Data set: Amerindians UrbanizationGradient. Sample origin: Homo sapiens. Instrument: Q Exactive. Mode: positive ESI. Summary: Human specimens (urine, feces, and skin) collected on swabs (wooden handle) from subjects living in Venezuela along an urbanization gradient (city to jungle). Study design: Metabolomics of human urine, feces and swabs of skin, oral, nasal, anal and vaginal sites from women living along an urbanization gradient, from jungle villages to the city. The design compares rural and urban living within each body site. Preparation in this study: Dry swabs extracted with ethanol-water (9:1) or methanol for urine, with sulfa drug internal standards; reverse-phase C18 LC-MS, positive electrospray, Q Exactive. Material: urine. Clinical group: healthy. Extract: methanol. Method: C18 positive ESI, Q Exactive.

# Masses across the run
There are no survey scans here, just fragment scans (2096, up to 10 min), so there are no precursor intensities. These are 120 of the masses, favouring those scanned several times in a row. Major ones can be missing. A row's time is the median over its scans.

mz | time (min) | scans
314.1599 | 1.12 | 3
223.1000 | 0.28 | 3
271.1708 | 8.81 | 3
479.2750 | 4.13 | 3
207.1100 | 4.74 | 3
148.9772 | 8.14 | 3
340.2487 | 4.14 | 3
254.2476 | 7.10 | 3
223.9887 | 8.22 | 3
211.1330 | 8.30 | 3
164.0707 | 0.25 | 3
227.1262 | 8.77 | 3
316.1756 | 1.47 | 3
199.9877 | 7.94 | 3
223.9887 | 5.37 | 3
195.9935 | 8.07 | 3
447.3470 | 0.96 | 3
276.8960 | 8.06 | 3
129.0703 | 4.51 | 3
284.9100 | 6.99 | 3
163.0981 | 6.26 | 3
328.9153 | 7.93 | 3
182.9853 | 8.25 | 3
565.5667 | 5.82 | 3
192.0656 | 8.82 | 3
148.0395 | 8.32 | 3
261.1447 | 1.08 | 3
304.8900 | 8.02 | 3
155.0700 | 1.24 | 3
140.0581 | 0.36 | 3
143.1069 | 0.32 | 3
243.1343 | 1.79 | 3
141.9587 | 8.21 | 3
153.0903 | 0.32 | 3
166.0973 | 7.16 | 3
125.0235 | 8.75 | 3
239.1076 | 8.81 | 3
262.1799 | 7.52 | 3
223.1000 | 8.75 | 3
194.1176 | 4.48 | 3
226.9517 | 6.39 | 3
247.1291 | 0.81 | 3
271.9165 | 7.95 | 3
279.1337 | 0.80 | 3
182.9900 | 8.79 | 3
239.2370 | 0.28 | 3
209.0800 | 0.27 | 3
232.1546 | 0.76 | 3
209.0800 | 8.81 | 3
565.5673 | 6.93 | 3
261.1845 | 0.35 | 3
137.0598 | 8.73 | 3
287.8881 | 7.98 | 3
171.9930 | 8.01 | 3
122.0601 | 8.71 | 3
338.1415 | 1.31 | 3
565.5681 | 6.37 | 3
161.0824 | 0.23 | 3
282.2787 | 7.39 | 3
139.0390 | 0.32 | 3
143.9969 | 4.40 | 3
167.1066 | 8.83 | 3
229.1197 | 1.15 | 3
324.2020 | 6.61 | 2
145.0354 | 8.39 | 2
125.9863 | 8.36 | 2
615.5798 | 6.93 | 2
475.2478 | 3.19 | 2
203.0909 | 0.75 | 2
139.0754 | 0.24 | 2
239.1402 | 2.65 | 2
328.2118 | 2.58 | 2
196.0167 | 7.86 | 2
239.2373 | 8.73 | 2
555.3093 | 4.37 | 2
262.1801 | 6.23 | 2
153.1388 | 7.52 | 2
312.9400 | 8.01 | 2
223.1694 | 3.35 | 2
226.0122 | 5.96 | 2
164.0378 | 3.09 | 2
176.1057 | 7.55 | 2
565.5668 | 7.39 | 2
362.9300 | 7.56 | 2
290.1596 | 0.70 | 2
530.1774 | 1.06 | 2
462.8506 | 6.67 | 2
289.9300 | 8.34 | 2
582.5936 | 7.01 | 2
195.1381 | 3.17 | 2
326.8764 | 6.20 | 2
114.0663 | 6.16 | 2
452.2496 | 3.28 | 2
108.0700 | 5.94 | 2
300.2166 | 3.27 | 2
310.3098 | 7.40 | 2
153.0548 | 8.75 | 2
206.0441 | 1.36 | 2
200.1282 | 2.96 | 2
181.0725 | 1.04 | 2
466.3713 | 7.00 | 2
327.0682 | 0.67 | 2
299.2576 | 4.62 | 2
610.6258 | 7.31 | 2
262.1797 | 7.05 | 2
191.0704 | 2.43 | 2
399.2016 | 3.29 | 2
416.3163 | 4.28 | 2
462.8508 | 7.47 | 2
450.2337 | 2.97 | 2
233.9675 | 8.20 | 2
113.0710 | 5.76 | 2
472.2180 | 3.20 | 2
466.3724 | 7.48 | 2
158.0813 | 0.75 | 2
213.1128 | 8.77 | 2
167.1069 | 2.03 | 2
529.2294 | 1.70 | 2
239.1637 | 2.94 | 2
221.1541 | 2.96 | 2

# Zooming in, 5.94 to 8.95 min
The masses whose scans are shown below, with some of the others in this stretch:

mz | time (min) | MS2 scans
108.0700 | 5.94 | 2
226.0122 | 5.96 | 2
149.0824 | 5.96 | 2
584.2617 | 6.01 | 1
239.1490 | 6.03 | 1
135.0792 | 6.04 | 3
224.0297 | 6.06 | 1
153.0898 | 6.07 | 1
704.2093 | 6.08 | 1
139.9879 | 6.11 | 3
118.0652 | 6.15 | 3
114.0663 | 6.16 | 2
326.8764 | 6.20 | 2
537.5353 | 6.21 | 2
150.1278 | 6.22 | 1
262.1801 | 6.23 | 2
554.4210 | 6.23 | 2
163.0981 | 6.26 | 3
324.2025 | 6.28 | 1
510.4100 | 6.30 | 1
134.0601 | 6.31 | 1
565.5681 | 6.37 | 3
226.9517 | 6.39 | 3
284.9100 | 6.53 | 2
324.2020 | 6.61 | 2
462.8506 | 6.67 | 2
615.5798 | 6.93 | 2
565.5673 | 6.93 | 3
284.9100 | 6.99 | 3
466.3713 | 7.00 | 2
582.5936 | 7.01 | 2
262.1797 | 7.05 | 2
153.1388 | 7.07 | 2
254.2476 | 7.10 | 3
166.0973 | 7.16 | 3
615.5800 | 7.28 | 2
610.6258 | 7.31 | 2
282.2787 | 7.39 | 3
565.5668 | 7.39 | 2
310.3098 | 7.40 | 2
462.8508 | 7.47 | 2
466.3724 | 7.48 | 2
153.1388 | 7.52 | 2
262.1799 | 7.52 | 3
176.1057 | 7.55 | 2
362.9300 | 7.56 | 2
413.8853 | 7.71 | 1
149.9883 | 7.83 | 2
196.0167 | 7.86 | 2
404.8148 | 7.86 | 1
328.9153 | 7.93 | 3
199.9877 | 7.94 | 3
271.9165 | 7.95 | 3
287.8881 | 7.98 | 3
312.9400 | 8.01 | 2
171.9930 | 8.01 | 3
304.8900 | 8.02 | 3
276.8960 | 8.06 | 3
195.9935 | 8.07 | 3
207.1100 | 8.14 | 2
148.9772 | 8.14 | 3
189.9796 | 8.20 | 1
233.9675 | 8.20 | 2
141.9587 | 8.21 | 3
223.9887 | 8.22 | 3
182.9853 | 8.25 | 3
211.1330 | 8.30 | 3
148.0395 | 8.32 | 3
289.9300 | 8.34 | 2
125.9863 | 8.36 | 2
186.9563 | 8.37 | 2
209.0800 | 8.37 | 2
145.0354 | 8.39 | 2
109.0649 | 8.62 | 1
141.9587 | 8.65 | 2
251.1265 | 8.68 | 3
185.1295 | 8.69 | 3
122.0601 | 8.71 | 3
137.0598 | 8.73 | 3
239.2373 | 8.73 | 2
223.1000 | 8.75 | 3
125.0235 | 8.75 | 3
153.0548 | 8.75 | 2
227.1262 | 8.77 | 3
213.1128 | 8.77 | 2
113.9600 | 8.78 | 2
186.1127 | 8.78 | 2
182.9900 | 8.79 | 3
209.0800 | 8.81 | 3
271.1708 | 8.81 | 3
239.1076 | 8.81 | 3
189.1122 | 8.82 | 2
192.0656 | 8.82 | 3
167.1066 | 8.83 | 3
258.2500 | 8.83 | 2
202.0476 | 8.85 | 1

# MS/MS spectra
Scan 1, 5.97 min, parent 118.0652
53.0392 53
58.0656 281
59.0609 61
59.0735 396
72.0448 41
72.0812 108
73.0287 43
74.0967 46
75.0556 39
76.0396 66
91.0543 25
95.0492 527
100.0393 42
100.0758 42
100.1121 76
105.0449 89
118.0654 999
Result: Composition C8H8N+; not identified further.

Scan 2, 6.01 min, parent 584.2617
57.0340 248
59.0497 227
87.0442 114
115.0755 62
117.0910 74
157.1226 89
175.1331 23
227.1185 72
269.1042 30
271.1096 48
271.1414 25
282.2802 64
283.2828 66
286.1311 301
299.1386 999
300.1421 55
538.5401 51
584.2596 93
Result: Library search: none. No confident formula. Small ions: 157.1226 C9H17O2+, 115.0755 C6H11O2+, 87.0442 C4H7O2+, 59.0497 C3H7O+, 57.0340 C3H5O+.

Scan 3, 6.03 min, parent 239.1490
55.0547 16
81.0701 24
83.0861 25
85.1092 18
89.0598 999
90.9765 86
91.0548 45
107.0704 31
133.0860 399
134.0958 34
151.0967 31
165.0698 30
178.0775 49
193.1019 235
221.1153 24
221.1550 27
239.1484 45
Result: Likely pentaethylene glycol, OCCOCCOCCOCCOCCO (C10H22O6, [M+H]+). Likely class: Organooxygen compounds.
Structure candidates for C10H22O6 [M+H]+, most likely first:
- 0.83 pentaethylene glycol, OCCOCCOCCOCCOCCO
- 0.17 not listed
Fragment ions:
- 239.1484 = precursor
- 133.0860 = C6H13O3+ (*CCOCCOCCO)
- 91.0548 = C7H7+
- 89.0598 = C4H9O2+ (*CCOCCO)

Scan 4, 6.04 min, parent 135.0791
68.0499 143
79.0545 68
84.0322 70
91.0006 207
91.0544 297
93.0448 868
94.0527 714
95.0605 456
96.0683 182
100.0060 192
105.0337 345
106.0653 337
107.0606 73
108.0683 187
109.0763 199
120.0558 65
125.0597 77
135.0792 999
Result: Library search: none. No confident formula. Precursor loses HCN to 108.0683. Small ions: 120.0558 C6H6N3+, 107.0606 C6H7N2+, 106.0653 C7H8N+, 95.0605 C5H7N2+, 93.0448 C5H5N2+, 91.0544 C7H7+, 79.0545 C6H7+, 68.0499 C4H6N+.

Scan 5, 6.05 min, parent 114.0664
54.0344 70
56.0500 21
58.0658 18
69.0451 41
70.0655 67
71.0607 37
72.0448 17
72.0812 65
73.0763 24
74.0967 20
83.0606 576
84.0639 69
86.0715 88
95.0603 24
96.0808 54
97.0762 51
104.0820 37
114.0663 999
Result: Ion C4H8N3O+, likely [M+H]+ of C4H7N3O; structure open.

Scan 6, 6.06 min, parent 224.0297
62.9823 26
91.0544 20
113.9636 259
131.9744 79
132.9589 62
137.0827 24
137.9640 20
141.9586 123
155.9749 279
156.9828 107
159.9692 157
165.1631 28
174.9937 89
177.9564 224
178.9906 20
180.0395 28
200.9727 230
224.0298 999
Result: Likely inorganic or metal-containing ion.

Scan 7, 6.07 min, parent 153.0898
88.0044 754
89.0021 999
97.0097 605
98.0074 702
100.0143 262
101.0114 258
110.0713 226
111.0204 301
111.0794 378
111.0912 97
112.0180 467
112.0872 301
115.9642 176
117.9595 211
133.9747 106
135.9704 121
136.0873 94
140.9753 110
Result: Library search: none. No confident formula. Precursor loses C2H2O to 111.0794. Small ions: 111.0912 C6H11N2+, 110.0713 C5H8N3+.

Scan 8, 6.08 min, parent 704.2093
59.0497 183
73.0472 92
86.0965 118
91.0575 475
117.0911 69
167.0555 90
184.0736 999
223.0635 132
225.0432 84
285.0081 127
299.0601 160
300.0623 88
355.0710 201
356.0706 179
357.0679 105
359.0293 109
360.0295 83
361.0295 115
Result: Likely siloxane background ion. A better scan would help confirm this.

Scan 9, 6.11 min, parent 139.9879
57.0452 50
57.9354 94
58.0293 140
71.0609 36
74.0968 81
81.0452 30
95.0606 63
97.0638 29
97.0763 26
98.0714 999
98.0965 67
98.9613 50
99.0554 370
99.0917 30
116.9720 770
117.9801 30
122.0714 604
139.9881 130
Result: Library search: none. No confident formula.

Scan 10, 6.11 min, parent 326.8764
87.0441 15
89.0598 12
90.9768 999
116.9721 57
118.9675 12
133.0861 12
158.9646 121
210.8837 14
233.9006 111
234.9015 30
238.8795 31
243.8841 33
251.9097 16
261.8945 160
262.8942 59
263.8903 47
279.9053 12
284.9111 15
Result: Likely inorganic or metal-containing ion.

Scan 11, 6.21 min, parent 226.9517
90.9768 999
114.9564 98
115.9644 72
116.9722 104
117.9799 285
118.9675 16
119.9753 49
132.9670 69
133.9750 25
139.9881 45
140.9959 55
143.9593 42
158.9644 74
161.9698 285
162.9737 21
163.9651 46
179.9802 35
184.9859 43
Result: Likely salt cluster ion.

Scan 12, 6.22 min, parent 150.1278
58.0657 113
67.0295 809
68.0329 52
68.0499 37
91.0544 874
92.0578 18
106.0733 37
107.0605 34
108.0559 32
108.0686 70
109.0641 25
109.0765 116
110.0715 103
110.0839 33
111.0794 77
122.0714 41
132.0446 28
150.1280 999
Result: Composition C10H16N+; not identified further.

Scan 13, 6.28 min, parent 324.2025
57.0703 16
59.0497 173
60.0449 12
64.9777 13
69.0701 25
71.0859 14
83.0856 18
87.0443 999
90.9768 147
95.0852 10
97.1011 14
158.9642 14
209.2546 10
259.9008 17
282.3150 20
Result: Ion C14H30NO7+, likely [M+NH4]+ of C14H26O7; structure open.
Fragment ions:
- 87.0443 = C4H7O2+
- 59.0497 = C3H7O+

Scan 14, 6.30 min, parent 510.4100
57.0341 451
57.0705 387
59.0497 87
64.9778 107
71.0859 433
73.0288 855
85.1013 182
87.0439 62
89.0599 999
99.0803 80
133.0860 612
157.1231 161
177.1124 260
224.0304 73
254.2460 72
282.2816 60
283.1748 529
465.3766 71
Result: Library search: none. No confident formula. Small ions: 157.1231 C9H17O2+, 133.0860 C6H13O3+, 89.0599 C4H9O2+, 87.0439 C4H7O2+, 85.1013 C6H13+, 73.0288 C3H5O2+, 71.0859 C5H11+, 59.0497 C3H7O+, 57.0705 C4H9+, 57.0341 C3H5O+.

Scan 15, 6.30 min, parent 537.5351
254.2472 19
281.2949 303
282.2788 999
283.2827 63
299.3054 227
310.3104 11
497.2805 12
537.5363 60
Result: Tentatively N-[2-(hexadecanoylamino)ethyl]hexadecanamide, CCCCCCCCCCCCCCCC(=O)NCCNC(=O)CCCCCCCCCCCCCCC or a related isomer (C34H68N2O2, [M+H]+). Likely class: Fatty Acyls.
Fragment ions:
- 537.5363 = precursor
- 299.3054 = C18H39N2O+
- 282.2788 = C18H36NO+
- 281.2949 = C18H37N2+

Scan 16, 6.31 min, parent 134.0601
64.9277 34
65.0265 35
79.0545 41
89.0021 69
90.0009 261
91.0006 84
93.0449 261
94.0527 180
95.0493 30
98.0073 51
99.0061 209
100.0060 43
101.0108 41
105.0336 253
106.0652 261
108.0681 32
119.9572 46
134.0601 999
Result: Ion C8H8NO+, likely [M+H]+ of C8H7NO; structure open.

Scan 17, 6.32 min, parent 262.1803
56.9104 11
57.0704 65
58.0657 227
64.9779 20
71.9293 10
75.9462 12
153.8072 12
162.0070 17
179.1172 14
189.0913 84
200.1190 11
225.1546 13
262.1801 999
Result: Tentative composition C16H24NO2+.
Fragment ions:
- 262.1801 = precursor
- 189.0913 = C12H13O2+ (C4H11N lost)
- 58.0657 = C3H8N+
- 57.0704 = C4H9+

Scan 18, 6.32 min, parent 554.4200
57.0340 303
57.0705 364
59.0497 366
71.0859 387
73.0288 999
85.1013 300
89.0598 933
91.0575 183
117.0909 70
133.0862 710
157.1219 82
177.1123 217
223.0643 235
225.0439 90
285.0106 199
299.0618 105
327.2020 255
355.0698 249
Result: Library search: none. No confident formula. Small ions: 133.0862 C6H13O3+, 89.0598 C4H9O2+, 85.1013 C6H13+, 73.0288 C3H5O2+, 71.0859 C5H11+, 59.0497 C3H7O+, 57.0705 C4H9+, 57.0340 C3H5O+.

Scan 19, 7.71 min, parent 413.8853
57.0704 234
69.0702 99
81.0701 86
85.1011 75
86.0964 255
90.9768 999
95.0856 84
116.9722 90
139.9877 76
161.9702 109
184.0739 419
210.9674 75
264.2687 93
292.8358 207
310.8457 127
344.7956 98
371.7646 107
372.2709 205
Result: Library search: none. No confident formula. Small ions: 95.0856 C7H11+, 86.0964 C5H12N+, 85.1011 C6H13+, 81.0701 C6H9+, 69.0702 C5H9+, 57.0704 C4H9+.

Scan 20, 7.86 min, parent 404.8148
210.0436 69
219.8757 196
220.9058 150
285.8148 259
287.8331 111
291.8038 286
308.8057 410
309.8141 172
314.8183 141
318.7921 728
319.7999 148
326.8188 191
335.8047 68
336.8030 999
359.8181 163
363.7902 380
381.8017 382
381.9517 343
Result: Likely inorganic or metal-containing ion.

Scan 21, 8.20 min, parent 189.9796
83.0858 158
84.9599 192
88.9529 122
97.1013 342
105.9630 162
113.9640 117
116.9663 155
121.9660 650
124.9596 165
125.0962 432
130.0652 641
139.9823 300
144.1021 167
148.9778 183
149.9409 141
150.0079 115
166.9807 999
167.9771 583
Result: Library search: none. No confident formula.

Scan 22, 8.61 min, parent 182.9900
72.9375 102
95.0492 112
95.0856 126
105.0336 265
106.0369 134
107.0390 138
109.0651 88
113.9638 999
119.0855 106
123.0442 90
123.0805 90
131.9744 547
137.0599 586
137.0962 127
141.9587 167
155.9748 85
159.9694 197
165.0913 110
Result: Likely inorganic or metal-containing ion. A better scan would help confirm this.

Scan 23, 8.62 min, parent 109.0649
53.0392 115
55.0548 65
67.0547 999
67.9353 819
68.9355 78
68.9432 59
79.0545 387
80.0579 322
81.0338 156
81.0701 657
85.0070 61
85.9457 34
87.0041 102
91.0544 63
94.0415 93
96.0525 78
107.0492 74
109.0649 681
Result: Ion C7H9O+, likely [M+H]+ of C7H8O; structure open.
Fragment ions:
- 109.0649 = precursor
- 91.0544 = C7H7+ (H2O lost)
- 81.0701 = C6H9+ (CO lost)
- 81.0338 = C5H5O+ (C2H4 lost)
- 79.0545 = C6H7+ (CH2O lost)
- 67.0547 = C5H7+ (C2H2O lost)
- 55.0548 = C4H7+ (C3H2O lost)
- 53.0392 = C4H5+ (C3H4O lost)

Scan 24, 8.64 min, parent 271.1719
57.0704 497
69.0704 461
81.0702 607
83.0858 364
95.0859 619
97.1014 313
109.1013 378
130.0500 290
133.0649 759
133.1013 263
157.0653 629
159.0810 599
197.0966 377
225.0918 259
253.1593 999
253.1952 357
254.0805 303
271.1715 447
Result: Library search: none. No confident formula. Small ions: 109.1013 C8H13+, 97.1014 C7H13+, 95.0859 C7H11+, 83.0858 C6H11+, 81.0702 C6H9+, 69.0704 C5H9+, 57.0704 C4H9+.

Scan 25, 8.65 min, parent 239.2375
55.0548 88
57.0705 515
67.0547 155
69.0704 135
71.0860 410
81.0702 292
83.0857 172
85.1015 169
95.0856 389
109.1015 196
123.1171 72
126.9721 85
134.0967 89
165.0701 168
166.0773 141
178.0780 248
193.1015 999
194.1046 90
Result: Composition C16H31O+; not identified further.
Fragment ions:
- 123.1171 = C9H15+
- 109.1015 = C8H13+
- 95.0856 = C7H11+
- 85.1015 = C6H13+
- 83.0857 = C6H11+
- 81.0702 = C6H9+
- 71.0860 = C5H11+
- 69.0704 = C5H9+
- 67.0547 = C5H7+
- 57.0705 = C4H9+
- 55.0548 = C4H7+

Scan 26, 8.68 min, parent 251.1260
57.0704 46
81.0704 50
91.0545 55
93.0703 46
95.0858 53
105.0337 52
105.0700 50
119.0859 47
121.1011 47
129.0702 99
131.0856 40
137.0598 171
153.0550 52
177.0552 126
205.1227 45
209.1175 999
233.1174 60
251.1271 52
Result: Probably not a sample metabolite as such: magnesium adduct ion, MgC14H17N3+.

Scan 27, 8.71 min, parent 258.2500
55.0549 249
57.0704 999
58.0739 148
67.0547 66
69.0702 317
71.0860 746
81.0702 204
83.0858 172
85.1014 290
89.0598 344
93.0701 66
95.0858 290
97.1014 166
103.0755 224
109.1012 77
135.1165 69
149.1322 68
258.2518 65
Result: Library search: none. No confident formula. Small ions: 57.0704 C4H9+, 55.0549 C4H7+.

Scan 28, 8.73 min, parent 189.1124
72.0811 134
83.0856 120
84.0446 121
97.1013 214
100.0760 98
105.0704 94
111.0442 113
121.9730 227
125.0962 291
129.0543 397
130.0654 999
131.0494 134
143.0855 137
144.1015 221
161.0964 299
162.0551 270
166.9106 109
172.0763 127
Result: Ion C9H17O4+, likely [M+H]+ of C9H16O4; structure open. Some main peaks are unassigned, so the spectrum may be mixed.

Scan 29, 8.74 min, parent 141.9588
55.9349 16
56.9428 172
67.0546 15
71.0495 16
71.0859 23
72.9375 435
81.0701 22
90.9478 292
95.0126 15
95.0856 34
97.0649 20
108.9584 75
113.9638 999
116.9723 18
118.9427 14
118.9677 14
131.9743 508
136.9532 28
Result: Likely inorganic or metal-containing ion.

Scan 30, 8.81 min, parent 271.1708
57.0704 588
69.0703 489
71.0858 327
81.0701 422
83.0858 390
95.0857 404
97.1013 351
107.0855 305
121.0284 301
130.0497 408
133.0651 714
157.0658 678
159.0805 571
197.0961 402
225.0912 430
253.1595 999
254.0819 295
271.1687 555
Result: Tentatively Estrone, CC12CCC3c4ccc(O)cc4CCC3C1CCC2=O or a related isomer (C18H22O2, [M+H]+).
Structure candidates for C18H22O2 [M+H]+, most likely first:
- 0.39 Estrone, CC12CCC3c4ccc(O)cc4CCC3C1CCC2=O
- 0.61 not listed
Fragment ions:
- 271.1687 = precursor
- 253.1595 = C18H21O+ (H2O lost)
- 197.0961 = C14H13O+ (C4H10O lost)
- 159.0805 = C11H11O+
- 157.0658 = C11H9O+
- 133.0651 = C9H9O+
- 121.0284 = C7H5O2+
- 107.0855 = C8H11+
- 97.1013 = C7H13+
- 95.0857 = C7H11+
- 83.0858 = C6H11+
- 81.0701 = C6H9+
- 71.0858 = C5H11+
- 69.0703 = C5H9+
- 57.0704 = C4H9+

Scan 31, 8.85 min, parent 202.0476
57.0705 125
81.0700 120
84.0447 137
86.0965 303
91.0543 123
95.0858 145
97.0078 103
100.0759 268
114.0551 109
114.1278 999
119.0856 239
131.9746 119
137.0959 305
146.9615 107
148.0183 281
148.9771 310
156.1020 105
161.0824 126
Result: Tentative composition C9H9NNaO3+. This ion alone may not settle the call. Some main peaks are unassigned, so the spectrum may be mixed.

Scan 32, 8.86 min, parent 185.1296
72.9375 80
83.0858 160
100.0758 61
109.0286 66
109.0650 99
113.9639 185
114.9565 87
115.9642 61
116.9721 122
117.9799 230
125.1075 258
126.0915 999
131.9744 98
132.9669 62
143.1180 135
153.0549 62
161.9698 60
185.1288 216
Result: Ion C9H17N2O2+, likely [M+H]+ of C9H16N2O2; structure open.
Fragment ions:
- 185.1288 = precursor
- 143.1180 = C7H15N2O+ (C2H2O lost)
- 126.0915 = C7H12NO+ (C2H5NO lost)
- 125.1075 = C7H13N2+ (C2H4O2 lost)
- 109.0650 = C7H9O+ (C2H8N2O lost)
- 100.0758 = C5H10NO+ (C4H7NO lost)
- 83.0858 = C6H11+

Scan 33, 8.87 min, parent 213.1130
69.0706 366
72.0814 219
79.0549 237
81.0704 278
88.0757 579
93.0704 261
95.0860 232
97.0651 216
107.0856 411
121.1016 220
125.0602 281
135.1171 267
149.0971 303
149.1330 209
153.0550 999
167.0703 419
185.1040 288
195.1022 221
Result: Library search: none. No confident formula. Precursor loses H2O to 195.1022, C2H6O to 167.0703, CH2O2 + H2O to 149.0971, C5H8O4 to 81.0704. Small ions: 153.0550 C8H9O3+, 149.0971 C10H13O+, 135.1171 C10H15+, 125.0602 C7H9O2+, 121.1016 C9H13+, 107.0856 C8H11+, 97.0651 C6H9O+, 95.0860 C7H11+, 93.0704 C7H9+, 88.0757 C4H10NO+, 81.0704 C6H9+, 79.0549 C6H7+, 72.0814 C4H10N+, 69.0706 C5H9+.

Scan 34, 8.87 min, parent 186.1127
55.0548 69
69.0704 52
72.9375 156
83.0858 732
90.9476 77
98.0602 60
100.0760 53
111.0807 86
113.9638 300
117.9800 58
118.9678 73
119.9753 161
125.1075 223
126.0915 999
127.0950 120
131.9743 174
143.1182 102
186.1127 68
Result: Ion C9H16NO3+, likely [M+H]+ of C9H15NO3; structure open.
Fragment ions:
- 186.1127 = precursor
- 126.0915 = C7H12NO+ (C2H4O2 lost)
- 111.0807 = C7H11O+ (C2H5NO2 lost)
- 100.0760 = C5H10NO+ (C4H6O2 lost)
- 98.0602 = C5H8NO+ (C4H8O2 lost)
- 83.0858 = C6H11+
- 69.0704 = C5H9+
- 55.0548 = C4H7+

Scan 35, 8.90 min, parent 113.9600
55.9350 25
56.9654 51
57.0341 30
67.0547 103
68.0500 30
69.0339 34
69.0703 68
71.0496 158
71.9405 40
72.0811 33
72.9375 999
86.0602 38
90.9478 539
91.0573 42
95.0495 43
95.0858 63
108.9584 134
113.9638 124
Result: Likely inorganic or metal-containing ion. A better scan would help confirm this.

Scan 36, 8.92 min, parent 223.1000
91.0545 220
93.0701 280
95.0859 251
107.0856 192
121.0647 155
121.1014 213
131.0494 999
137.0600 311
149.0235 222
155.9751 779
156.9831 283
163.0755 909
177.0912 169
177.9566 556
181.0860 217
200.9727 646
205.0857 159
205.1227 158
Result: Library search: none. No confident formula. Small ions: 121.1014 C9H13+, 107.0856 C8H11+, 95.0859 C7H11+, 93.0701 C7H9+, 91.0545 C7H7+.

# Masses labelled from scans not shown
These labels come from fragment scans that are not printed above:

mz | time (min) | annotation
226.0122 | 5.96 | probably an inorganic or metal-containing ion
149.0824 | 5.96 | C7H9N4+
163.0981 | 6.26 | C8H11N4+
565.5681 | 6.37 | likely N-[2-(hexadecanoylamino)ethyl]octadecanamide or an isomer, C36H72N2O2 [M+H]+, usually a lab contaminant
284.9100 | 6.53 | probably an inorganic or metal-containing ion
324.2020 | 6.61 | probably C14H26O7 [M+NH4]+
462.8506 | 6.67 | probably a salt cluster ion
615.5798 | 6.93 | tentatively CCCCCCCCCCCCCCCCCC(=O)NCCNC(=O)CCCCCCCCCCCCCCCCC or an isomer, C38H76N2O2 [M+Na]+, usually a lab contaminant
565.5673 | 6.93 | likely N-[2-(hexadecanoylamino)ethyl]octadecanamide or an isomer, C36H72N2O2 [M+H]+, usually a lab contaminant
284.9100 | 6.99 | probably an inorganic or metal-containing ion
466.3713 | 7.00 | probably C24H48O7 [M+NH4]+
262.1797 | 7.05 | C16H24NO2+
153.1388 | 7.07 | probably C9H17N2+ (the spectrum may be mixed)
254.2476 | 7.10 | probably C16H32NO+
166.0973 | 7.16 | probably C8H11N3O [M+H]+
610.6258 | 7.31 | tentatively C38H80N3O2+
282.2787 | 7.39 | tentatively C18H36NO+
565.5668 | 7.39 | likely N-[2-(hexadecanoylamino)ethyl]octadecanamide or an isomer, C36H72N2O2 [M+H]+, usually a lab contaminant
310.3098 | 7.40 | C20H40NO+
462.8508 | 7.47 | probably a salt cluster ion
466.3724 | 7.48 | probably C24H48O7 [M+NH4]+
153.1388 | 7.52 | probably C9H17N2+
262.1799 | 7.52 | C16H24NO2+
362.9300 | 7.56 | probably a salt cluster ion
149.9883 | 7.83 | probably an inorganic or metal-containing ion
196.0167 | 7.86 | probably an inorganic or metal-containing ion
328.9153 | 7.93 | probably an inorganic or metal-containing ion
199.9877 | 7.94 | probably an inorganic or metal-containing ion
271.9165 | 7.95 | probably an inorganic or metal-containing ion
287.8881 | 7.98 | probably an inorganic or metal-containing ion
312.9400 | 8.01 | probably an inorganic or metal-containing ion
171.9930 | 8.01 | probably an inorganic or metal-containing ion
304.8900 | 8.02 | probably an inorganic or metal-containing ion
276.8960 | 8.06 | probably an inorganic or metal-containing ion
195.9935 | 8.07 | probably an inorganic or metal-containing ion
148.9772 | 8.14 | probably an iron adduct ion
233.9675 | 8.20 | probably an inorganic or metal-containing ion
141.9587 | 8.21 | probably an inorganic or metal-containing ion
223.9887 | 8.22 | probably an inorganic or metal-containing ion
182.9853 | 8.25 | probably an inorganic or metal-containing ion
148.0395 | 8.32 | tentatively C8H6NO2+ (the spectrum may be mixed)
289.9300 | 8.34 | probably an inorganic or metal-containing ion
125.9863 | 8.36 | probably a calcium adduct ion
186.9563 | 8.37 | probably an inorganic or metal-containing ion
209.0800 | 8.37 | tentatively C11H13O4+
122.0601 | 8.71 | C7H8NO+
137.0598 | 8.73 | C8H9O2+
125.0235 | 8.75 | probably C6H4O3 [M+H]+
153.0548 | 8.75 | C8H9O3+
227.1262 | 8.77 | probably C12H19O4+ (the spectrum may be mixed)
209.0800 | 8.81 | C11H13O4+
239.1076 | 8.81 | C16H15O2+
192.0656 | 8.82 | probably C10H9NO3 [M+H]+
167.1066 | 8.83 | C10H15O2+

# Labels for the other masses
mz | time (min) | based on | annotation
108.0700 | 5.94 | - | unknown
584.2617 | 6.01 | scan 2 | unknown
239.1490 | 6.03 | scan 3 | likely pentaethylene glycol, C10H22O6 [M+H]+, usually a lab contaminant
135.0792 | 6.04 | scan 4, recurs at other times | unknown (perhaps background, or a peak's tail)
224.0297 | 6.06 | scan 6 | probably an inorganic or metal-containing ion
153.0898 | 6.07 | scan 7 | unknown
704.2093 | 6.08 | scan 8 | probably a siloxane background ion
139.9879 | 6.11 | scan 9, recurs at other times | unknown (perhaps background, or a peak's tail)
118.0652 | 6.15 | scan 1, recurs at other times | probably C8H8N+ (perhaps background, or a peak's tail)
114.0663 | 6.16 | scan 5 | probably C4H7N3O [M+H]+
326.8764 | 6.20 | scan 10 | probably an inorganic or metal-containing ion
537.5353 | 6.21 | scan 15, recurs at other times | tentatively N-[2-(hexadecanoylamino)ethyl]hexadecanamide or an isomer, C34H68N2O2 [M+H]+, usually a lab contaminant (perhaps background, or a peak's tail)
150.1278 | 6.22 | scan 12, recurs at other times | probably C10H16N+ (perhaps background, or a peak's tail)
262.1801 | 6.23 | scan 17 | tentatively C16H24NO2+
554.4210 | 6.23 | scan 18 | unknown
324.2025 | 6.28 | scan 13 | probably C14H26O7 [M+NH4]+
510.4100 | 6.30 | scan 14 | unknown
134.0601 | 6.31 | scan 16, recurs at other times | probably C8H7NO [M+H]+ (perhaps background, or a peak's tail)
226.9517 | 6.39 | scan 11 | probably a salt cluster ion
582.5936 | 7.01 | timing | probably [M+NH4]+ of the molecule that gives 565.5673 (likely N-[2-(hexadecanoylamino)ethyl]octadecanamide or an isomer), usually a lab contaminant
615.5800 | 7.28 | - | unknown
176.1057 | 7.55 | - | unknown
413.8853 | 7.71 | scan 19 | unknown
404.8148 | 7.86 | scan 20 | probably an inorganic or metal-containing ion
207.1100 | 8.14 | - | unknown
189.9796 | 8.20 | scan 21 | unknown
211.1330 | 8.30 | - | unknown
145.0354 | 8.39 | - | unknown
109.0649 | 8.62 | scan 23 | probably C7H8O [M+H]+
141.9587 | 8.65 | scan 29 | probably an inorganic or metal-containing ion
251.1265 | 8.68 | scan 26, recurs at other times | probably a magnesium adduct ion (perhaps background, or a peak's tail)
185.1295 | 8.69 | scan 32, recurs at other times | probably C9H16N2O2 [M+H]+ (perhaps background, or a peak's tail)
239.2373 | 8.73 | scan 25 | C16H31O+
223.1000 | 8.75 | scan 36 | unknown
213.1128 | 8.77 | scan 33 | unknown
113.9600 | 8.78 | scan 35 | probably an inorganic or metal-containing ion
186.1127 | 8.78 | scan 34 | probably C9H15NO3 [M+H]+
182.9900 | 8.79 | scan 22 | probably an inorganic or metal-containing ion
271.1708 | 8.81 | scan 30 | tentatively Estrone or an isomer, C18H22O2 [M+H]+
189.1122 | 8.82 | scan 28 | probably C9H16O4 [M+H]+ (the spectrum may be mixed)
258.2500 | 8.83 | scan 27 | unknown
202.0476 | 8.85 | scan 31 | tentatively C9H9NNaO3+ (the spectrum may be mixed)

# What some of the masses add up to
- At 6.93 min, 2 masses probably come from one molecule, likely N-[2-(hexadecanoylamino)ethyl]octadecanamide or an isomer (C36H72N2O2), usually a lab contaminant: 565.5673 [M+H]+ and 582.5936 [M+NH4]+.